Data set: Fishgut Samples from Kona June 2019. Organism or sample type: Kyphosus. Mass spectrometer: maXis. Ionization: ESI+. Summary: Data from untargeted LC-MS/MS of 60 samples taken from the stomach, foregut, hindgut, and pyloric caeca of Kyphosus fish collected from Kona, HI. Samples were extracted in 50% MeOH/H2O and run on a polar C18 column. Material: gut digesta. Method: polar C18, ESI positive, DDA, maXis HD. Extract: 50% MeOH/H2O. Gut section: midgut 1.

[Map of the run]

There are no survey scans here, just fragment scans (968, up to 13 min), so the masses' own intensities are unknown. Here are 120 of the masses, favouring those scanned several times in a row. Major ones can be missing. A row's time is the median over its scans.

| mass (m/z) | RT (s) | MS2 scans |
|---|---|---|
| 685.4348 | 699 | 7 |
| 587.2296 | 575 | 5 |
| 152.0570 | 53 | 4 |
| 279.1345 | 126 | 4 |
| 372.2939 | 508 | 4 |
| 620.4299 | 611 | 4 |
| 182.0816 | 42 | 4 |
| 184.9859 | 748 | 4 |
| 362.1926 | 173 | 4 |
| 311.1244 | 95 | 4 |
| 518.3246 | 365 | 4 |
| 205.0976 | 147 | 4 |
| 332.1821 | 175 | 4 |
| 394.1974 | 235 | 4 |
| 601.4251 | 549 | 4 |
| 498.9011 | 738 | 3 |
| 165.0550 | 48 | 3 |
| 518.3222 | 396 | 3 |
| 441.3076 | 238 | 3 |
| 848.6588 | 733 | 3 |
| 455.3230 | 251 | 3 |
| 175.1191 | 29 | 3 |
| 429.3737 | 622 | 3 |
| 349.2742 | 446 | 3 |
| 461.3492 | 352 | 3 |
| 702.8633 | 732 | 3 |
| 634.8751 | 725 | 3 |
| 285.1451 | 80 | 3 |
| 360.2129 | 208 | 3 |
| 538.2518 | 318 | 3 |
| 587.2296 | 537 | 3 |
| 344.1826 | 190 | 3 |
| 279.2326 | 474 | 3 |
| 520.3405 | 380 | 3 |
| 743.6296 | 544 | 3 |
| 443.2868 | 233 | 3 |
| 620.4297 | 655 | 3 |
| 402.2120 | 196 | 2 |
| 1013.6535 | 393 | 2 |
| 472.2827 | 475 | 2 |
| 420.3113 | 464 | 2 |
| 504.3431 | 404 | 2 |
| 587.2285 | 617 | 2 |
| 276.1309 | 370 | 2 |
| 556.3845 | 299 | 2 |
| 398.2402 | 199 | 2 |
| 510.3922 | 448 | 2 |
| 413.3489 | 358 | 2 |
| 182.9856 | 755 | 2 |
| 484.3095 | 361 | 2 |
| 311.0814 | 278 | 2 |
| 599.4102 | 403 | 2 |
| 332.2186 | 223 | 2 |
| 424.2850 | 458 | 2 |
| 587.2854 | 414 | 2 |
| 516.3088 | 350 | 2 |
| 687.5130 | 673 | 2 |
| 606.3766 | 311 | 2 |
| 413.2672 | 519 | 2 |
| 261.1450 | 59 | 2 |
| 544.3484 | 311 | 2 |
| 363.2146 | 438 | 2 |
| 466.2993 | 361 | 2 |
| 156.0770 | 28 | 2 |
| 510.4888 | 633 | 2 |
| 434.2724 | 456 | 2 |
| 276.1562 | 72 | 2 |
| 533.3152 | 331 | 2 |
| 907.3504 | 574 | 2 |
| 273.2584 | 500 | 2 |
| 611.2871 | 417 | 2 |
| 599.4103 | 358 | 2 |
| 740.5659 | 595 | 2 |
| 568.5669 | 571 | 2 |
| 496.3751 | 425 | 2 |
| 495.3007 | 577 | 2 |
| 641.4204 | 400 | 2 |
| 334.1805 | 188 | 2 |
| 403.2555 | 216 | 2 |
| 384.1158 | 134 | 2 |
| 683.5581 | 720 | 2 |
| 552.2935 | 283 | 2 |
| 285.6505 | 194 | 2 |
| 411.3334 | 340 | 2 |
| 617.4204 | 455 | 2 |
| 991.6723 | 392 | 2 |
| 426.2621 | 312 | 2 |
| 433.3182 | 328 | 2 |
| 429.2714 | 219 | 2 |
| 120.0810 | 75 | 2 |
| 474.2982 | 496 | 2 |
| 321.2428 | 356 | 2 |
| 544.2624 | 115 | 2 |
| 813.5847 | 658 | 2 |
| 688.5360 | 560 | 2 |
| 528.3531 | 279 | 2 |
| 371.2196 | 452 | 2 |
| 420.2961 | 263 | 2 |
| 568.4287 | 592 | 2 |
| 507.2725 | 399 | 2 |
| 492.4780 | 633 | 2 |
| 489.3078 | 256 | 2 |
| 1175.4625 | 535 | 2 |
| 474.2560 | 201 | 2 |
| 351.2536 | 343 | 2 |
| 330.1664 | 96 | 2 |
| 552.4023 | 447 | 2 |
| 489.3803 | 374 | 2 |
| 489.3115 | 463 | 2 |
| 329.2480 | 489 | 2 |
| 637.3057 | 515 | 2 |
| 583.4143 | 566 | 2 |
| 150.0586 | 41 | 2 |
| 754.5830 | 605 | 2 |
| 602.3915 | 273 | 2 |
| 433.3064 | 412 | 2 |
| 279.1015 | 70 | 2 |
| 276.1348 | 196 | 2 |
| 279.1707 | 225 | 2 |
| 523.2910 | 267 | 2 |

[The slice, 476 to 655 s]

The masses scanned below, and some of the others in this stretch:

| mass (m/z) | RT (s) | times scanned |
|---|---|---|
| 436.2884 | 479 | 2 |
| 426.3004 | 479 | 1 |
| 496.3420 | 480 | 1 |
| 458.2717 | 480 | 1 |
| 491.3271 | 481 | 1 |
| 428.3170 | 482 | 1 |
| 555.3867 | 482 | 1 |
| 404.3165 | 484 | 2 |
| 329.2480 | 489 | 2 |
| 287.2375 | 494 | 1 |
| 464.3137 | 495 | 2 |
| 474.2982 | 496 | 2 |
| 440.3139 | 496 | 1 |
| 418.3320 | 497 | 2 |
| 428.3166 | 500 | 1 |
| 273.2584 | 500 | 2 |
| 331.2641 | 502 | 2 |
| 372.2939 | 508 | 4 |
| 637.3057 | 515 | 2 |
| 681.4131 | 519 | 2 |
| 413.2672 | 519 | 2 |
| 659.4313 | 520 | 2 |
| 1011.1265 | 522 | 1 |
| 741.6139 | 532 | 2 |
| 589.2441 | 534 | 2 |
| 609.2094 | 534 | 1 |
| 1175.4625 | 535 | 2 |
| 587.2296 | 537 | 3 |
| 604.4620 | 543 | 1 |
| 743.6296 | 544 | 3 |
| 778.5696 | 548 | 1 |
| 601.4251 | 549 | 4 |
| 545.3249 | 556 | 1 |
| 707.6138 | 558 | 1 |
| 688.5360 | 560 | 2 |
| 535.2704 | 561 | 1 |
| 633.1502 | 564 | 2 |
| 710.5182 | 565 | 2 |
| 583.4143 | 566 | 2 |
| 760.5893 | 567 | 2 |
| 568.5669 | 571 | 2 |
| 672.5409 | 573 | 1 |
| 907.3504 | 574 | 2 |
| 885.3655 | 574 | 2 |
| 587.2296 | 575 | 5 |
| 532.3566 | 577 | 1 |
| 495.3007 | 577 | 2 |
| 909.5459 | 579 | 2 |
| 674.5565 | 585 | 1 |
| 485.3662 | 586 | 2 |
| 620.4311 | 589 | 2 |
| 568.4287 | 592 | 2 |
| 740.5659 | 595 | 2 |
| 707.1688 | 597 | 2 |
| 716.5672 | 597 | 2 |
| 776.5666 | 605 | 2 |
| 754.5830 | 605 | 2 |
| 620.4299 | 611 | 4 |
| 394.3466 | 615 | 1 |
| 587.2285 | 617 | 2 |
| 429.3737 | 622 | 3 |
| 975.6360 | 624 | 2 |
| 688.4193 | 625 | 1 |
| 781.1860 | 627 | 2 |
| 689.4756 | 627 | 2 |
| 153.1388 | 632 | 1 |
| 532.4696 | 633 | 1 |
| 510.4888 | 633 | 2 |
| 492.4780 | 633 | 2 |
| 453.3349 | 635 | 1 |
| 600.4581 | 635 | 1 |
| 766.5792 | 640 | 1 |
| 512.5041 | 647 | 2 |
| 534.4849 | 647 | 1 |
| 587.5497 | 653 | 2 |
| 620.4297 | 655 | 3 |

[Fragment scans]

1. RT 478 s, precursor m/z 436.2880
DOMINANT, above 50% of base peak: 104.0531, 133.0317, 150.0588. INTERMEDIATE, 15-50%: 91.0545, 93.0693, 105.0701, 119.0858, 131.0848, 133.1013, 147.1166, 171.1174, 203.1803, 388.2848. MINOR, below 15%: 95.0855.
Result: C25H42NO3S+; most likely C25H41NO3S as [M+H]+. No structure assigned. Estimated probability 0.99.
Peak formulas, by exact mass: 388.2848 C24H38NO3+ (CH4S lost); 203.1803 C15H23+; 171.1174 C13H15+; 150.0588 C5H12NO2S+; 147.1166 C11H15+; 133.1013 C10H13+; 133.0317 C5H9O2S+; 131.0848 C10H11+; 119.0858 C9H11+; 105.0701 C8H9+; 104.0531 C4H10NS+; 95.0855 C7H11+; 93.0693 C7H9+; 91.0545 C7H7+

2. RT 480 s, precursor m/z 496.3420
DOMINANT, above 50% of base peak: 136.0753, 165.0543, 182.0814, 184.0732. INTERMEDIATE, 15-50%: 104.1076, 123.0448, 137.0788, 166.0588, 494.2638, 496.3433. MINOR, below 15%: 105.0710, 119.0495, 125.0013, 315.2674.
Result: C31H45NO4, [M+H]+: FA 22:4 amide of tyrosine or an isomer (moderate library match).
Peak formulas, by exact mass: 496.3433 C31H46NO4+ precursor; 182.0814 C9H12NO3+; 165.0543 C9H9O3+; 136.0753 C8H10NO+; 123.0448 C7H7O2+; 119.0495 C8H7O+; 105.0710 C8H9+

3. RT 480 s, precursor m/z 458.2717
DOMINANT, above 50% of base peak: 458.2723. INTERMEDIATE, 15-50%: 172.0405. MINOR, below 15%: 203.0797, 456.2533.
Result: Appears at about the same time as scan 1, and together they fit one molecule, C25H41NO3S, as [M+H]+ there and [M+Na]+ here. The ion is then C25H41NNaO3S+.

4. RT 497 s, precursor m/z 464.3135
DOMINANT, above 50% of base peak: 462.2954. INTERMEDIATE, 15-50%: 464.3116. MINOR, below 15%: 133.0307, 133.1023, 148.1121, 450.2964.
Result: Best ion formula, uncertain: C28H43NNaO3+. Another ion of the same compound would help confirm this.

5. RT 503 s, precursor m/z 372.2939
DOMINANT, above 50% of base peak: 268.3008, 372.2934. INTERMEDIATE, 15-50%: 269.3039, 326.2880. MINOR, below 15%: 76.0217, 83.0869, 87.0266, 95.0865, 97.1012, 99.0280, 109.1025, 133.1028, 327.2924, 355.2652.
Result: Best ion formula, uncertain: C21H42NO2S+. This spectrum alone may not be enough to confirm it. Estimated probability 0.65.
Peak formulas, by exact mass: 372.2934 C21H42NO2S+ precursor; 326.2880 C20H40NS+ (CH2O2 lost); 268.3008 C18H38N+; 97.1012 C7H13+; 95.0865 C7H11+; 87.0266 C4H7S+; 76.0217 C2H6NS+
Candidates for C21H41NO2S [M+H]+, with the chance of each: CCCCCCCCCCCCCCCCCC1NC(C(=O)O)CS1 (in silico) 0.11; something else 0.89

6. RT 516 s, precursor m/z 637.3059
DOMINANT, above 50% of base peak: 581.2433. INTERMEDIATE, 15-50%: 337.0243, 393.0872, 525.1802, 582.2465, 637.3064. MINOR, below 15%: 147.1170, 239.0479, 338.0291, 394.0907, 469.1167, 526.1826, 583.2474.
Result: Best ion formula, uncertain: C33H51O8P2+. Estimated probability 0.58.
Peak formulas, by exact mass: 637.3064 C33H51O8P2+ precursor; 581.2433 C29H43O8P2+ (C4H8 lost); 525.1802 C25H35O8P2+; 469.1167 C21H27O8P2+; 393.0872 C15H23O8P2+; 337.0243 C11H15O8P2+; 147.1170 C11H15+
Candidates for C33H50O8P2 [M+H]+, with the chance of each: CC(C)(C)c1ccc(OP2(=O)OCC3(CO2)COP(=O)(Oc2ccc(C(C)(C)C)cc2C(C)(C)C)OC3)c(C(C)(C)C)c1 0.47; something else 0.53

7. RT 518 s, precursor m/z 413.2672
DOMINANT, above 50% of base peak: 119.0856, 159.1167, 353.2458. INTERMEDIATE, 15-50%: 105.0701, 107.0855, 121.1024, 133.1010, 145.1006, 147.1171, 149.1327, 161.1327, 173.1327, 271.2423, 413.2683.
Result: C24H38NaO4+; most likely C24H38O4 as [M+Na]+. No structure assigned. Estimated probability 0.89.
Peak formulas, by exact mass: 413.2683 C24H38NaO4+ precursor; 353.2458 C22H34NaO2+ (C2H4O2 lost); 271.2423 C20H31+; 173.1327 C13H17+; 161.1327 C12H17+; 159.1167 C12H15+; 149.1327 C11H17+; 147.1171 C11H15+; 145.1006 C11H13+; 133.1010 C10H13+; 119.0856 C9H11+; 107.0855 C8H11+; 105.0701 C8H9+

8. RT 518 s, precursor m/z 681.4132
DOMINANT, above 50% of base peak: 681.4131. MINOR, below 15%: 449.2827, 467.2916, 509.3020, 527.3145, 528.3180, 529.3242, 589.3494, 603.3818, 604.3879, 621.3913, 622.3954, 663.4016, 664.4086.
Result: Likely Fucoxanthin, CC(=O)OC1CC(C)(C)C(=C=CC(C)=CC=CC(C)=CC=CC=C(C)C=CC=C(C)C(=O)CC23OC2(C)CC(O)CC3(C)C)C(C)(O)C1 (C42H58O6, [M+Na]+). Estimated probability 0.80.
Peak formulas, by exact mass: 681.4131 C42H58NaO6+ precursor; 664.4086 C42H57NaO5+•; 663.4016 C42H56NaO5+ (H2O lost); 621.3913 C40H54NaO4+ (C2H4O2 lost); 589.3494 C35H50NaO6+ (C7H8 lost); 509.3020 C33H42NaO3+; 467.2916 C31H40NaO2+; 449.2827 C31H38NaO+
Candidates for C42H58O6 [M+Na]+, with the chance of each: Fucoxanthin, CC(=O)OC1CC(C)(C)C(=C=CC(C)=CC=CC(C)=CC=CC=C(C)C=CC=C(C)C(=O)CC23OC2(C)CC(O)CC3(C)C)C(C)(O)C1 0.80; CC(=O)OC1CC(C)(C)C2(C=CC(C)=CC=CC(C)=CC=CC=C(C)C=CC=C(C)C(=O)CC34OC3(C)CC(O)CC4(C)C)OC2(C)C1 0.03; something else 0.17

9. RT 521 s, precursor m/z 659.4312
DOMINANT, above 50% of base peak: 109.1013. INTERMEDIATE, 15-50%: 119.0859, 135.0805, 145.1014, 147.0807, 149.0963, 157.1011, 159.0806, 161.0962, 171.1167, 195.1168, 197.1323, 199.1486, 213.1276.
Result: Comes out with scan 8, and the two masses fit one molecule, C42H58O6, as [M+Na]+ there and [M+H]+ here. [M+H]+, C42H58O6, CC(=O)OC1CC(C)(C)C(=C=CC(C)=CC=CC(C)=CC=CC=C(C)C=CC=C(C)C(=O)CC23OC2(C)CC(O)CC3(C)C)C(C)(O)C1, Fucoxanthin [level 2].
Peak formulas, by exact mass: 213.1276 C15H17O+; 199.1486 C15H19+; 197.1323 C15H17+; 195.1168 C15H15+; 171.1167 C13H15+; 161.0962 C11H13O+; 159.0806 C11H11O+; 157.1011 C12H13+; 149.0963 C10H13O+; 147.0807 C10H11O+; 145.1014 C11H13+; 135.0805 C9H11O+; 119.0859 C9H11+; 109.1013 C8H13+

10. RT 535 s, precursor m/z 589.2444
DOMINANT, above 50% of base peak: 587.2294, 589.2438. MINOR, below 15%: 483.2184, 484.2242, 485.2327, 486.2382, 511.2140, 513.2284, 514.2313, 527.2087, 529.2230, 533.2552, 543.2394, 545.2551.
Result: Best ion formula, uncertain: C35H33N4O5+. Estimated probability 0.58.
Peak formulas, by exact mass: 589.2438 C35H33N4O5+ precursor; 545.2551 C34H33N4O3+ (CO2 lost); 543.2394 C34H31N4O3+ (CH2O2 lost); 533.2552 C33H33N4O3+ (C2O2 lost); 529.2230 C33H29N4O3+ (C2H4O2 lost); 527.2087 C33H27N4O3+ (C2H6O2 lost); 513.2284 C33H29N4O2+ (C2H4O3 lost); 511.2140 C33H27N4O2+ (C2H6O3 lost); 484.2242 C29H30N3O4+
Candidates for C35H32N4O5 [M+H]+, with the chance of each: C=Cc1c(C)c2cc3nc(c4c5[nH]c(cc6nc(cc1[nH]2)C(C)=C6CC)c(C)c5C(=O)C4C(=O)OC)C(C=CC(=O)O)=C3C 0.47; something else 0.53

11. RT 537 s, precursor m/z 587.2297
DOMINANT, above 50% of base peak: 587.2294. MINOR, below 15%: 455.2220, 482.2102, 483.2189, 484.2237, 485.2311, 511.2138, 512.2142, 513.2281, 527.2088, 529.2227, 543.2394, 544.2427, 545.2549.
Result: Mass differences fit CO2 to 543.2394, C2H4O2 to 527.2088, C2H2O3 to 513.2281. Tentative formulas, best first: C34H35O9+, score 0.19. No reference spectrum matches.

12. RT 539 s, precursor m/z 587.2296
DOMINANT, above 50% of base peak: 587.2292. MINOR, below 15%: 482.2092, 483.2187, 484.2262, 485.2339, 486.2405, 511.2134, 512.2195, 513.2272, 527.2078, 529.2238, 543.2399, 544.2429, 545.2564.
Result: Mass differences fit CO2 to 543.2399, C2H4O2 to 527.2078. Tentative formulas, best first: C34H35O9+, score 0.18. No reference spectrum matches.

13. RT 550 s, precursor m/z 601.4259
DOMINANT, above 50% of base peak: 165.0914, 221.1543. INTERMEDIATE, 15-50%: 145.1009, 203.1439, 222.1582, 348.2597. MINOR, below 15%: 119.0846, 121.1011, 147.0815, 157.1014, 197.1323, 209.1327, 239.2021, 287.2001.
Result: Best ion formula, uncertain: C40H57O4+. Estimated probability 0.79.
Peak formulas, by exact mass: 287.2001 C19H27O2+; 221.1543 C14H21O2+; 209.1327 C16H17+; 203.1439 C14H19O+; 197.1323 C15H17+; 165.0914 C10H13O2+; 157.1014 C12H13+; 147.0815 C10H11O+; 145.1009 C11H13+; 121.1011 C9H13+

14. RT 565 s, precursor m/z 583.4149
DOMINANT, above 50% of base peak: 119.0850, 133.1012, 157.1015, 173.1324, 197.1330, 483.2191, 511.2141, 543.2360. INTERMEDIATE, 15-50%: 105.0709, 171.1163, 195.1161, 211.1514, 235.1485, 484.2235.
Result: C40H55O3+; most likely C40H54O3 as [M+H]+. No structure assigned. Estimated probability 0.92.
Peak formulas, by exact mass: 235.1485 C18H19+; 197.1330 C15H17+; 173.1324 C13H17+; 171.1163 C13H15+; 157.1015 C12H13+; 133.1012 C10H13+; 119.0850 C9H11+; 105.0709 C8H9+
Candidates, with the chance of each: violaxanthin, CC(C=CC=C(C)C=CC12OC1(C)CC(O)CC2(C)C)=CC=CC=C(C)C=CC=C(C)C=CC12OC1(C)CC(O)CC2(C)C as [M+H-H2O]+ 0.16; Adonixanthin, CC(C=CC=C(C)C=CC1=C(C)CC(O)CC1(C)C)=CC=CC=C(C)C=CC=C(C)C=CC1=C(C)C(=O)C(O)CC1(C)C as [M+H]+ 0.16; 7,8-Didehydrodeepoxysalmoxanthin/ Gobiusxanthin, CC(C#CC1=C(C)CC(O)CC1(C)C)=CC=CC(C)=CC=CC=C(C)C=CC=C(C)C=CC1(O)C(C)=CC(O)CC1(C)C as [M+H]+ 0.12; Diadinochrome, CC(C#CC1=C(C)CC(O)CC1(C)C)=CC=CC(C)=CC=CC=C(C)C=CC=C(C)C1C=C2C(C)(C)CC(O)CC2(C)O1 as [M+H]+ 0.10; something else 0.46

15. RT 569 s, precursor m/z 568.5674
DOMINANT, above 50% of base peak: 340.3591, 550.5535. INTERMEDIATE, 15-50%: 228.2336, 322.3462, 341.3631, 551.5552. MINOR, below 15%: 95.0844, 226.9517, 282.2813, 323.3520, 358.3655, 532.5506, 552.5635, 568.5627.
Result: Composition C36H74NO3+; not identified further. This scan alone may not settle the call.

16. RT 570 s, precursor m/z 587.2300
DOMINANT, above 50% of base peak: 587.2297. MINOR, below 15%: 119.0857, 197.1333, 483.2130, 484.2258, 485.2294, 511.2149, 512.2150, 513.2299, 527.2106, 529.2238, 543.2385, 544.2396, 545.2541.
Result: Mass differences fit C2H4O2 to 527.2106, C2H2O3 to 513.2299. Low-mass fragments fit 119.0857 C9H11+. Formula: undetermined. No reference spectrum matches.

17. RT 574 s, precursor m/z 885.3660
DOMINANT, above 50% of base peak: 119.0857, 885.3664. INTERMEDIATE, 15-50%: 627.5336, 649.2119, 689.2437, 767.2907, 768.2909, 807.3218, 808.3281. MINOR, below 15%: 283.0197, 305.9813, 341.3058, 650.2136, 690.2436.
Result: [M+H]+ of C53H58O8P2; best candidate, uncertain: CC(C)(c1ccccc1)c1ccc(OP2(=O)OCC3(CO2)COP(=O)(Oc2ccc(C(C)(C)c4ccccc4)cc2C(C)(C)c2ccccc2)OC3)c(C(C)(C)c2ccccc2)c1. Estimated probability 0.54.
Peak formulas, by exact mass: 885.3664 C53H59O8P2+ precursor; 808.3281 C47H54O8P2+•; 807.3218 C47H53O8P2+ (C6H6 lost); 768.2909 C51H46O3P2+•; 690.2436 C45H40O3P2+•; 649.2119 C35H39O8P2+; 341.3058 C21H41O3+; 119.0857 C9H11+
Candidates for C53H58O8P2 [M+H]+, with the chance of each: CC(C)(c1ccccc1)c1ccc(OP2(=O)OCC3(CO2)COP(=O)(Oc2ccc(C(C)(C)c4ccccc4)cc2C(C)(C)c2ccccc2)OC3)c(C(C)(C)c2ccccc2)c1 0.54; something else 0.46

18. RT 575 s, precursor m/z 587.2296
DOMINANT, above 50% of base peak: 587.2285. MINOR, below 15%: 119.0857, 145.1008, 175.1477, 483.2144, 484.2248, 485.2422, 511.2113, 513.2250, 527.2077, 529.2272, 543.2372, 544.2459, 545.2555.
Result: Mass differences fit C2H4O2 to 527.2077. Low-mass fragments fit 145.1008 C11H13+, 119.0857 C9H11+. Formula: undetermined. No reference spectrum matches.

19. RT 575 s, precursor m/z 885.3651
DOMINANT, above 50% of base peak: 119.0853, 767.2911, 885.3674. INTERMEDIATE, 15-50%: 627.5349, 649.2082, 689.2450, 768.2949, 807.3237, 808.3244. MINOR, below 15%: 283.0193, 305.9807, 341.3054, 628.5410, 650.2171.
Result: [M+H]+ of C53H58O8P2; best candidate, uncertain: CC(C)(c1ccccc1)c1ccc(OP2(=O)OCC3(CO2)COP(=O)(Oc2ccc(C(C)(C)c4ccccc4)cc2C(C)(C)c2ccccc2)OC3)c(C(C)(C)c2ccccc2)c1. Estimated probability 0.52.
Peak formulas, by exact mass: 885.3674 C53H59O8P2+ precursor; 807.3237 C47H53O8P2+ (C6H6 lost); 650.2171 C42H36O3P2+•; 649.2082 C42H35O3P2+; 341.3054 C21H41O3+; 119.0853 C9H11+
Candidates for C53H58O8P2 [M+H]+, with the chance of each: CC(C)(c1ccccc1)c1ccc(OP2(=O)OCC3(CO2)COP(=O)(Oc2ccc(C(C)(C)c4ccccc4)cc2C(C)(C)c2ccccc2)OC3)c(C(C)(C)c2ccccc2)c1 0.52; something else 0.48

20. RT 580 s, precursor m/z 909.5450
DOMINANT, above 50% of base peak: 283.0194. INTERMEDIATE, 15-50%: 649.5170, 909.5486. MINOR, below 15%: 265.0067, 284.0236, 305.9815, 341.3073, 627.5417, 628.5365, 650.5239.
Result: C47H83NaO13P+; most likely C47H83O13P as [M+Na]+. No structure assigned. Estimated probability 0.83.
Peak formulas, by exact mass: 909.5486 C47H83NaO13P+ precursor; 283.0194 C6H13NaO9P+

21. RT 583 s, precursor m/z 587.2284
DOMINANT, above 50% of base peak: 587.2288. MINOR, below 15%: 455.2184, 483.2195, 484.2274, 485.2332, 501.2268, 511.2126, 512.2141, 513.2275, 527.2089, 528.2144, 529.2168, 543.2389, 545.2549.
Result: Mass differences fit CO2 to 543.2389, C2H4O2 to 527.2089, C2H2O3 to 513.2275, C3H2O3 to 501.2268. Formula: undetermined. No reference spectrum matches.

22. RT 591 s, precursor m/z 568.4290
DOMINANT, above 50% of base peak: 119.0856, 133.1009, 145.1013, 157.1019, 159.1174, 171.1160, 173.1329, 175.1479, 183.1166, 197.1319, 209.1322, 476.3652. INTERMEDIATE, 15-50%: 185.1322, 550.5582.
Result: Low-mass fragments fit 173.1329 C13H17+, 159.1174 C12H15+, 157.1019 C12H13+, 145.1013 C11H13+, 133.1009 C10H13+, 119.0856 C9H11+. Formula: undetermined. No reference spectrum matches.

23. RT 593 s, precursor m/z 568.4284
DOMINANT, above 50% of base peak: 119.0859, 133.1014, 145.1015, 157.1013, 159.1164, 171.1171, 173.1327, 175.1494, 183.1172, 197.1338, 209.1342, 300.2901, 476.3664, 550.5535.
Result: Low-mass fragments fit 173.1327 C13H17+, 171.1171 C13H15+, 157.1013 C12H13+, 145.1015 C11H13+, 133.1014 C10H13+, 119.0859 C9H11+. Formula: undetermined. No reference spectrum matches.

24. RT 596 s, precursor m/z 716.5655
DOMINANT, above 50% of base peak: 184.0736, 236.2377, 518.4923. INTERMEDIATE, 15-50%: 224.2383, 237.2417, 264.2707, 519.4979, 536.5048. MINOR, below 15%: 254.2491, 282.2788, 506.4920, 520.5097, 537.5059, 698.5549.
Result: Mass differences fit H2O to 698.5549. Tentative formulas, best first: C44H78NO4S+, score 0.09. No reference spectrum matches.

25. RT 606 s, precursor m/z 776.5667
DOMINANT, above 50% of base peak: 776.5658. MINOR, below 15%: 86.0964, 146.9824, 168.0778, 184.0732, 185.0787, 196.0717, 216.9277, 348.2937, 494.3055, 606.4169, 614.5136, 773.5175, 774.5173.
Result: Mass differences fit C6H10O5 to 614.5136. Low-mass fragments fit 86.0964 C5H12N+. Formula: undetermined. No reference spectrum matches.

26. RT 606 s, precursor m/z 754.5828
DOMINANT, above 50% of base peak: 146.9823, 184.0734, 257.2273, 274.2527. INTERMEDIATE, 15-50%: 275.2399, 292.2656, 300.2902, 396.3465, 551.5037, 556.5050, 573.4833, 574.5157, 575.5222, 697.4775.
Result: Mass differences fit C8H13NO5 to 551.5037. Formula: undetermined. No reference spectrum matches.

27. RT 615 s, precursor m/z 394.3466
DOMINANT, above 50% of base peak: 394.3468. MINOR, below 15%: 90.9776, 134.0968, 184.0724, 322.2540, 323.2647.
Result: Likely DODPA, CC(C)(C)CC(C)(C)c1ccc(Nc2ccc(C(C)(C)CC(C)(C)C)cc2)cc1 (C28H43N, [M+H]+). Estimated probability 0.77. Likely class: Benzene and substituted derivatives.
Peak formulas, by exact mass: 394.3468 C28H44N+ precursor; 322.2540 C23H32N+ (C5H12 lost); 134.0968 C9H12N+
Candidates for C28H43N [M+H]+, with the chance of each: DODPA, CC(C)(C)CC(C)(C)c1ccc(Nc2ccc(C(C)(C)CC(C)(C)C)cc2)cc1 0.77; CCC(C)CC(C)(C)c1ccc(Nc2ccc(C(C)(C)CC(C)(C)C)cc2)cc1 0.09; CC(C)CCC(C)(C)c1ccc(Nc2ccc(C(C)(C)CC(C)(C)C)cc2)cc1 0.05; something else 0.09

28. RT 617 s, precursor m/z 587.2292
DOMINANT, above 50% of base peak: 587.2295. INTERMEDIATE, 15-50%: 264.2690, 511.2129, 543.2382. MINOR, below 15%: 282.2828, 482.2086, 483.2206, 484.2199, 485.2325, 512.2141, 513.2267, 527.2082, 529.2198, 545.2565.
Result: Mass differences fit CO2 to 543.2382, C2H4O2 to 527.2082. Formula: undetermined. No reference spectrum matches.

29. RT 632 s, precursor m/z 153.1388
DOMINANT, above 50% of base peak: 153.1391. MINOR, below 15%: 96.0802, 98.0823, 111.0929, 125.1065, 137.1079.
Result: Composition C9H17N2+; not identified further. This scan alone may not settle the call.

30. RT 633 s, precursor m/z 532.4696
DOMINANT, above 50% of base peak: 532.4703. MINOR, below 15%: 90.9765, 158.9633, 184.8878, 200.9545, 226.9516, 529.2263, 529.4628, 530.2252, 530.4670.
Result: Composition C32H63NNaO3+; not identified further. Another ion of the same compound would help confirm this.

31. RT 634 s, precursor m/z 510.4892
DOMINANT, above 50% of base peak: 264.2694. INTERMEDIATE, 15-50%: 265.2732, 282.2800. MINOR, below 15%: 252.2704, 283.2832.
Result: ceramide; Cer 18:1;O2/14:0; C32H63NO3; [M+H]+.
Peak formulas, by exact mass: 282.2800 C18H36NO+; 264.2694 C18H34N+

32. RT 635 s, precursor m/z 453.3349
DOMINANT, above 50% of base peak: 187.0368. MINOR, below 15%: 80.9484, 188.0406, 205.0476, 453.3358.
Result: Best ion formula, uncertain: C28H46NaO3+. Estimated probability 0.58.
Peak formulas, by exact mass: 453.3358 C28H46NaO3+ precursor; 187.0368 C9H8NaO3+
Candidates for C28H46O3 [M+Na]+, with the chance of each: Cc1c(O)cc2c(c1C=O)OC(C)(CCCC(C)CCCC(C)CCCC(C)C)CC2 0.11; Cc1cc(O)c(C=O)c2c1OC(C)(CCCC(C)CCCC(C)CCCC(C)C)CC2 0.10; CC(=O)c1c(O)ccc2c1OC(C)(CCCC(C)CCCC(C)CCCC(C)C)CC2 0.06; CC(=O)c1cc2c(cc1O)OC(C)(CCCC(C)CCCC(C)CCCC(C)C)CC2 0.04; something else 0.69

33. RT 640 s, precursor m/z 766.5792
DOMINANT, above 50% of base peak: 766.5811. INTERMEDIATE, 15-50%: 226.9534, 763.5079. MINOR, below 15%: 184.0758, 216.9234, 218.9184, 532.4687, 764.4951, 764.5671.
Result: Best ion formula, uncertain: C42H81NNaO9+. Another ion of the same compound would help confirm this.

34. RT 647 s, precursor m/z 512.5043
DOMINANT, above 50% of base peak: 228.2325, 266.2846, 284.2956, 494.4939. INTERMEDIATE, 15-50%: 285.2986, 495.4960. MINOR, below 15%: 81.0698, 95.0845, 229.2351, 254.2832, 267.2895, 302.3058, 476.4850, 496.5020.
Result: C32H65NO3, [M+H]+: Cer 32:0;O2 or an isomer (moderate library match).
Peak formulas, by exact mass: 494.4939 C32H64NO2+ (H2O lost); 476.4850 C32H62NO+ (2 H2O lost); 302.3058 C18H40NO2+; 284.2956 C18H38NO+; 266.2846 C18H36N+; 228.2325 C14H30NO+

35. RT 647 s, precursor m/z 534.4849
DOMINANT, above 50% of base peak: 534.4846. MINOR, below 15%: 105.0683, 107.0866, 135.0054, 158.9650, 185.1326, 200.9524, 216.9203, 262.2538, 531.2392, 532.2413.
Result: Comes out with scan 34, and the two masses fit one molecule, C32H65NO3, as [M+H]+ there and [M+Na]+ here. That would make the ion C32H65NNaO3+.

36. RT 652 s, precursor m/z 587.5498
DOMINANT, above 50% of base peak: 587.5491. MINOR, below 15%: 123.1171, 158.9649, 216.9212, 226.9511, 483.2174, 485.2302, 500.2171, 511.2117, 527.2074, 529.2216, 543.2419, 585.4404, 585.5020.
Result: Reads as inorganic or metal-containing ion. This scan alone may not settle the call. Estimated probability 0.78.

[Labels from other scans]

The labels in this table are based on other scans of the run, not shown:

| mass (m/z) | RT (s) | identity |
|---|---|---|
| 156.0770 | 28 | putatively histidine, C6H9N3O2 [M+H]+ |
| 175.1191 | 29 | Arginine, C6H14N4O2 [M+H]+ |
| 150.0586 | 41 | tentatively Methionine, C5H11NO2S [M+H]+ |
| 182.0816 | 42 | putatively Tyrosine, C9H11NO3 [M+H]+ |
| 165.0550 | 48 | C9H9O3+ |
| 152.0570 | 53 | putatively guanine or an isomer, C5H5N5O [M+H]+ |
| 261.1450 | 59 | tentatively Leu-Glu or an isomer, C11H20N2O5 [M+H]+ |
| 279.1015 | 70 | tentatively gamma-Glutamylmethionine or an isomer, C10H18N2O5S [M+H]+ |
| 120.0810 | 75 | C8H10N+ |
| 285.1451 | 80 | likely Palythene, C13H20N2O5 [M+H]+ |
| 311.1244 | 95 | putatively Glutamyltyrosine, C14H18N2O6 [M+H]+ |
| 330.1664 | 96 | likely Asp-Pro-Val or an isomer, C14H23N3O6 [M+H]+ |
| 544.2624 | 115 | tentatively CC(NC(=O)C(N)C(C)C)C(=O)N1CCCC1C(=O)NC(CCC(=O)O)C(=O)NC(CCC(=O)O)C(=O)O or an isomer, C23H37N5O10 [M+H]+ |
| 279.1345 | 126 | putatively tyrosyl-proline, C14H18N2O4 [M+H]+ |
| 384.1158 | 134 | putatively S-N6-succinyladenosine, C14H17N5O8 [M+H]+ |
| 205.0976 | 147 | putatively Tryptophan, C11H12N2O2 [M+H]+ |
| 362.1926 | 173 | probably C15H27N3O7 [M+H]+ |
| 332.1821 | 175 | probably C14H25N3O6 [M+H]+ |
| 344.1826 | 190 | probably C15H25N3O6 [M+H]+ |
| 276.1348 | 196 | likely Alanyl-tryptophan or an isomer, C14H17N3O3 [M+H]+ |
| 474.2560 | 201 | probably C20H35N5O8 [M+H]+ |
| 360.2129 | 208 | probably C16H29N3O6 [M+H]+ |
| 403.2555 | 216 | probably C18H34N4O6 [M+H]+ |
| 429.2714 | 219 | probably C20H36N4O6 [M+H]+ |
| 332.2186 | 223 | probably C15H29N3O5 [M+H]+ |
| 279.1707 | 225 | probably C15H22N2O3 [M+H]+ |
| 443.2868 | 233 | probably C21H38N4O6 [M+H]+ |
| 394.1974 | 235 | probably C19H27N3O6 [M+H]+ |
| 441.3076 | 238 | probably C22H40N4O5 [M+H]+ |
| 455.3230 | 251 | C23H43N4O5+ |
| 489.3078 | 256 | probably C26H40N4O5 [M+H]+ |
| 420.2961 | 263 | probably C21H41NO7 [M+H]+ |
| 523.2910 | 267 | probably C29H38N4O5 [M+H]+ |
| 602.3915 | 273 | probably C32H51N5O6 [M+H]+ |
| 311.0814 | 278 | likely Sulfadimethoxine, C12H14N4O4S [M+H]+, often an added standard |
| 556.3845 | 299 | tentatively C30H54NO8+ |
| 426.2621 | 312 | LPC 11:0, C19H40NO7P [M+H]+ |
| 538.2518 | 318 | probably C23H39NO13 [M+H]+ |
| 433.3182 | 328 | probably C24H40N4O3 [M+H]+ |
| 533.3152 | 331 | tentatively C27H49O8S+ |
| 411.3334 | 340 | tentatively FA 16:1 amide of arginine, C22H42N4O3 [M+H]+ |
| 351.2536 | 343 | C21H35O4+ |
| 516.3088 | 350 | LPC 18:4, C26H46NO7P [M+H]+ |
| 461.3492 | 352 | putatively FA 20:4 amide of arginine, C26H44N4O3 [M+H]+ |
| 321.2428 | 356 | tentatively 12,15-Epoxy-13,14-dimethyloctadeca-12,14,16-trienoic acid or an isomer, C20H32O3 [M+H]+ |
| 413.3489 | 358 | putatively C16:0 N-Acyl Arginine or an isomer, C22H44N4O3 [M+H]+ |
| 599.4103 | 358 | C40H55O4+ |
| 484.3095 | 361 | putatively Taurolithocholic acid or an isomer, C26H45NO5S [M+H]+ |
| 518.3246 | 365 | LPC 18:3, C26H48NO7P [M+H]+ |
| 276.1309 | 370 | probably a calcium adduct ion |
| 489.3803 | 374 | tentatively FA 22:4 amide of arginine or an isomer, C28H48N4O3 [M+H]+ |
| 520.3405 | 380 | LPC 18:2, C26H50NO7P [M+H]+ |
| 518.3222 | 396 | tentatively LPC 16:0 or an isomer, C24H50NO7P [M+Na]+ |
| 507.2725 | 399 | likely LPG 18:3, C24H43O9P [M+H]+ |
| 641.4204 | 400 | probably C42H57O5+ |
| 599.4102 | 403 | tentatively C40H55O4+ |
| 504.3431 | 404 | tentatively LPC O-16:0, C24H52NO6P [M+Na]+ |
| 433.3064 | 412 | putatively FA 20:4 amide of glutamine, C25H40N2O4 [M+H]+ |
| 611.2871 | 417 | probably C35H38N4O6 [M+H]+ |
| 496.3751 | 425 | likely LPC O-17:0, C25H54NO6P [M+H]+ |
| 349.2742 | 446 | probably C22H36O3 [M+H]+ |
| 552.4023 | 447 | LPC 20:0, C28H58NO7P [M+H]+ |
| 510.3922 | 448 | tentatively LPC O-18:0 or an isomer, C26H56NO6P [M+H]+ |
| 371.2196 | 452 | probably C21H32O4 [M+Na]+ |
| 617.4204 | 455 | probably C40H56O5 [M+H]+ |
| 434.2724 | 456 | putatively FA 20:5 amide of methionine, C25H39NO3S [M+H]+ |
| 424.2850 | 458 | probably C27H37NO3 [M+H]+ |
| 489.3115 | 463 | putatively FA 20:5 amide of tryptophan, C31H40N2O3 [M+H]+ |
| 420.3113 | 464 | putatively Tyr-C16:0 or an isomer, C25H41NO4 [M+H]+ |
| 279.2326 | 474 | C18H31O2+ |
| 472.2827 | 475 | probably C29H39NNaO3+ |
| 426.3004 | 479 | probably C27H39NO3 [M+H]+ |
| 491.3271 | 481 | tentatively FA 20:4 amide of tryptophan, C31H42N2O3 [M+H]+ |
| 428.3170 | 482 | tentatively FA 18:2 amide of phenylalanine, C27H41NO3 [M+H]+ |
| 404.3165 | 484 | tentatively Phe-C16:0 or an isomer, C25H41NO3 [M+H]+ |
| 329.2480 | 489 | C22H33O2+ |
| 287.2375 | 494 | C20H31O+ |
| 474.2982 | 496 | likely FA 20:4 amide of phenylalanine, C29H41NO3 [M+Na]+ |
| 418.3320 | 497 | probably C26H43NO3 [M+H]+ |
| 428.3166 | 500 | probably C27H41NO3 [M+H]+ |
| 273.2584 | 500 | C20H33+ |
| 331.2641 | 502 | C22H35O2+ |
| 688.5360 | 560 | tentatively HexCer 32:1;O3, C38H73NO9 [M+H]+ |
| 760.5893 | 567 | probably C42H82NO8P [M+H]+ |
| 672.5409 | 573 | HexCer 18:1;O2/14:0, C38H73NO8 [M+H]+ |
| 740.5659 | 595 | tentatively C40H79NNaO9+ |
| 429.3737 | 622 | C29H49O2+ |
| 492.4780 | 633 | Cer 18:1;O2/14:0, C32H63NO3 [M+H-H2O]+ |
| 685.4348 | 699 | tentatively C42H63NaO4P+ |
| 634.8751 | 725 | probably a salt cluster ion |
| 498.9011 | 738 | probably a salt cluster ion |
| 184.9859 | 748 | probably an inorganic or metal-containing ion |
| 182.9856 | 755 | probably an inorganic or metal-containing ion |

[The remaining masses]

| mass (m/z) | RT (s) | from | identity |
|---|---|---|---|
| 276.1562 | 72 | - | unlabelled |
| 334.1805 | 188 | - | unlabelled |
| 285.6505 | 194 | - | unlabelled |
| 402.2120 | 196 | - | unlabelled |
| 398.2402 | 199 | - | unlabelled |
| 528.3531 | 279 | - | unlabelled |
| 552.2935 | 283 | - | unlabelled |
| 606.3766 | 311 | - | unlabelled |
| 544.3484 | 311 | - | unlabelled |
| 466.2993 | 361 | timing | probably [M+H-H2O]+ of the molecule that gives 484.3095 (putatively Taurolithocholic acid or an isomer) |
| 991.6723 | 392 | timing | probably [2M+H]+ of the molecule that gives 518.3222 (tentatively LPC 16:0 or an isomer) |
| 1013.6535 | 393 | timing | probably [2M+Na]+ of the molecule that gives 518.3222 (tentatively LPC 16:0 or an isomer) |
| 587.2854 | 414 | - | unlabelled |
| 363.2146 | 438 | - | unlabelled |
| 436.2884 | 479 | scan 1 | probably C25H41NO3S [M+H]+ |
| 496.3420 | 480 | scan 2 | tentatively FA 22:4 amide of tyrosine or an isomer, C31H45NO4 [M+H]+ |
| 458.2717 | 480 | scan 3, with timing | probably [M+Na]+ of the molecule that gives 436.2884 (C25H41NO3S) |
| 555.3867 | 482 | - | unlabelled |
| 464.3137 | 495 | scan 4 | tentatively C28H43NNaO3+ |
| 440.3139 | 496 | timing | probably [M+Na]+ of the molecule that gives 418.3320 (C26H43NO3) |
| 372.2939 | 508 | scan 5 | tentatively C21H42NO2S+ |
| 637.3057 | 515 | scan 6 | tentatively C33H51O8P2+ |
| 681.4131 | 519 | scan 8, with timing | probably [M+Na]+ of the molecule that gives 659.4313 (putatively Fucoxanthin) |
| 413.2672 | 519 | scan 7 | probably C24H38O4 [M+Na]+ |
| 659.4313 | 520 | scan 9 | putatively Fucoxanthin, C42H58O6 [M+H]+ |
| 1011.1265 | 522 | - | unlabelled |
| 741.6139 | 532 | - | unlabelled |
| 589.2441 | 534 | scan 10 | tentatively C35H33N4O5+ |
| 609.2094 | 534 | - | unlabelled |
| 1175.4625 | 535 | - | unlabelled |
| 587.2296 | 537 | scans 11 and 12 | unlabelled |
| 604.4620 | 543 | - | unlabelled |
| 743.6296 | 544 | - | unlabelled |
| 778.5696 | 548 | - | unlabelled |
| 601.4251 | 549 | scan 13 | tentatively C40H57O4+ |
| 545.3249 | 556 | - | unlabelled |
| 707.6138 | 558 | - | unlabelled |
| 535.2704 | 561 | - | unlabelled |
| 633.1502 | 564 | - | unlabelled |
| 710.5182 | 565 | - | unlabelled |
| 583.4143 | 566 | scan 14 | probably C40H54O3 [M+H]+ |
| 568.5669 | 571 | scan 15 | probably C36H74NO3+ |
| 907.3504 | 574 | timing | probably [M+Na]+ of the molecule that gives 885.3655 (C53H58O8P2), usually a lab contaminant |
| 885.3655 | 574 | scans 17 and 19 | tentatively CC(C)(c1ccccc1)c1ccc(OP2(=O)OCC3(CO2)COP(=O)(Oc2ccc(C(C)(C)c4ccccc4)cc2C(C)(C)c2ccccc2)OC3)c(C(C)(C)c2ccccc2)c1, C53H58O8P2 [M+H]+, usually a lab contaminant |
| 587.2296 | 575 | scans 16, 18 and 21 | unlabelled |
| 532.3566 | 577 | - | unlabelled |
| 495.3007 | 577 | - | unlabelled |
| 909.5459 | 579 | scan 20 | probably C47H83O13P [M+Na]+ |
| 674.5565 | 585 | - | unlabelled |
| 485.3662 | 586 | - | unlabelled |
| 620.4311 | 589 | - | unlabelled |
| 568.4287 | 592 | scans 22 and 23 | unlabelled |
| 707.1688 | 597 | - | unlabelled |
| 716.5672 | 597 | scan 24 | unlabelled |
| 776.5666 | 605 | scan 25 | unlabelled |
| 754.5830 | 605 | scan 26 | unlabelled |
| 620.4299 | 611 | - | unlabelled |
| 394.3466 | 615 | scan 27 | likely DODPA, C28H43N [M+H]+, usually a lab contaminant |
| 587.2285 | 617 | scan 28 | unlabelled |
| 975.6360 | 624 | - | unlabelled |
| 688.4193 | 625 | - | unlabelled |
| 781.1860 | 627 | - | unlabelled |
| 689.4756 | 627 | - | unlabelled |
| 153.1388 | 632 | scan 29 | probably C9H17N2+ |
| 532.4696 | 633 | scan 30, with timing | probably [M+Na]+ of the molecule that gives 510.4888 (Cer 18:1;O2/14:0) |
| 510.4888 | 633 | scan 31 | Cer 18:1;O2/14:0, C32H63NO3 [M+H]+ |
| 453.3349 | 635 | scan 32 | tentatively C28H46NaO3+ |
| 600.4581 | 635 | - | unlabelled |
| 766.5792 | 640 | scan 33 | tentatively C42H81NNaO9+ |
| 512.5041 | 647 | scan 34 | tentatively Cer 32:0;O2 or an isomer, C32H65NO3 [M+H]+ |
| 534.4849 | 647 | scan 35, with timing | probably [M+Na]+ of the molecule that gives 512.5041 (tentatively Cer 32:0;O2 or an isomer) |
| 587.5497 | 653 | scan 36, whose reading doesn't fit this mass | unlabelled |
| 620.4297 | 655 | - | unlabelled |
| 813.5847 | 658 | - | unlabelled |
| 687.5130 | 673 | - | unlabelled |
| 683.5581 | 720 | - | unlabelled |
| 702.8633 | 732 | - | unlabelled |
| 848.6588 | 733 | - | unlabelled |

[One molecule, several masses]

- At 361 s, 2 masses probably come from one molecule, putatively Taurolithocholic acid or an isomer (C26H45NO5S): 484.3095 [M+H]+ and 466.2993 [M+H-H2O]+.
- At 396 s, 3 masses probably come from one molecule, tentatively LPC 16:0 or an isomer (C24H50NO7P): 518.3222 [M+Na]+, 991.6723 [2M+H]+ and 1013.6535 [2M+Na]+.
- At 479 s, 2 masses probably come from one molecule, C25H41NO3S: 436.2884 [M+H]+ and 458.2717 [M+Na]+.
- At 497 s, 2 masses probably come from one molecule, C26H43NO3: 418.3320 [M+H]+ and 440.3139 [M+Na]+.
- At 520 s, 2 masses probably come from one molecule, putatively Fucoxanthin (C42H58O6): 659.4313 [M+H]+ and 681.4131 [M+Na]+.
- At 574 s, 2 masses probably come from one molecule, tentatively CC(C)(c1ccccc1)c1ccc(OP2(=O)OCC3(CO2)COP(=O)(Oc2ccc(C(C)(C)c4ccccc4)cc2C(C)(C)c2ccccc2)OC3)c(C(C)(C)c2ccccc2)c1 (C53H58O8P2), usually a lab contaminant: 885.3655 [M+H]+ and 907.3504 [M+Na]+.
- At 633 s, 2 masses probably come from one molecule, Cer 18:1;O2/14:0 (C32H63NO3): 510.4888 [M+H]+ and 532.4696 [M+Na]+.
- At 647 s, 2 masses probably come from one molecule, tentatively Cer 32:0;O2 or an isomer (C32H65NO3): 512.5041 [M+H]+ and 534.4849 [M+Na]+.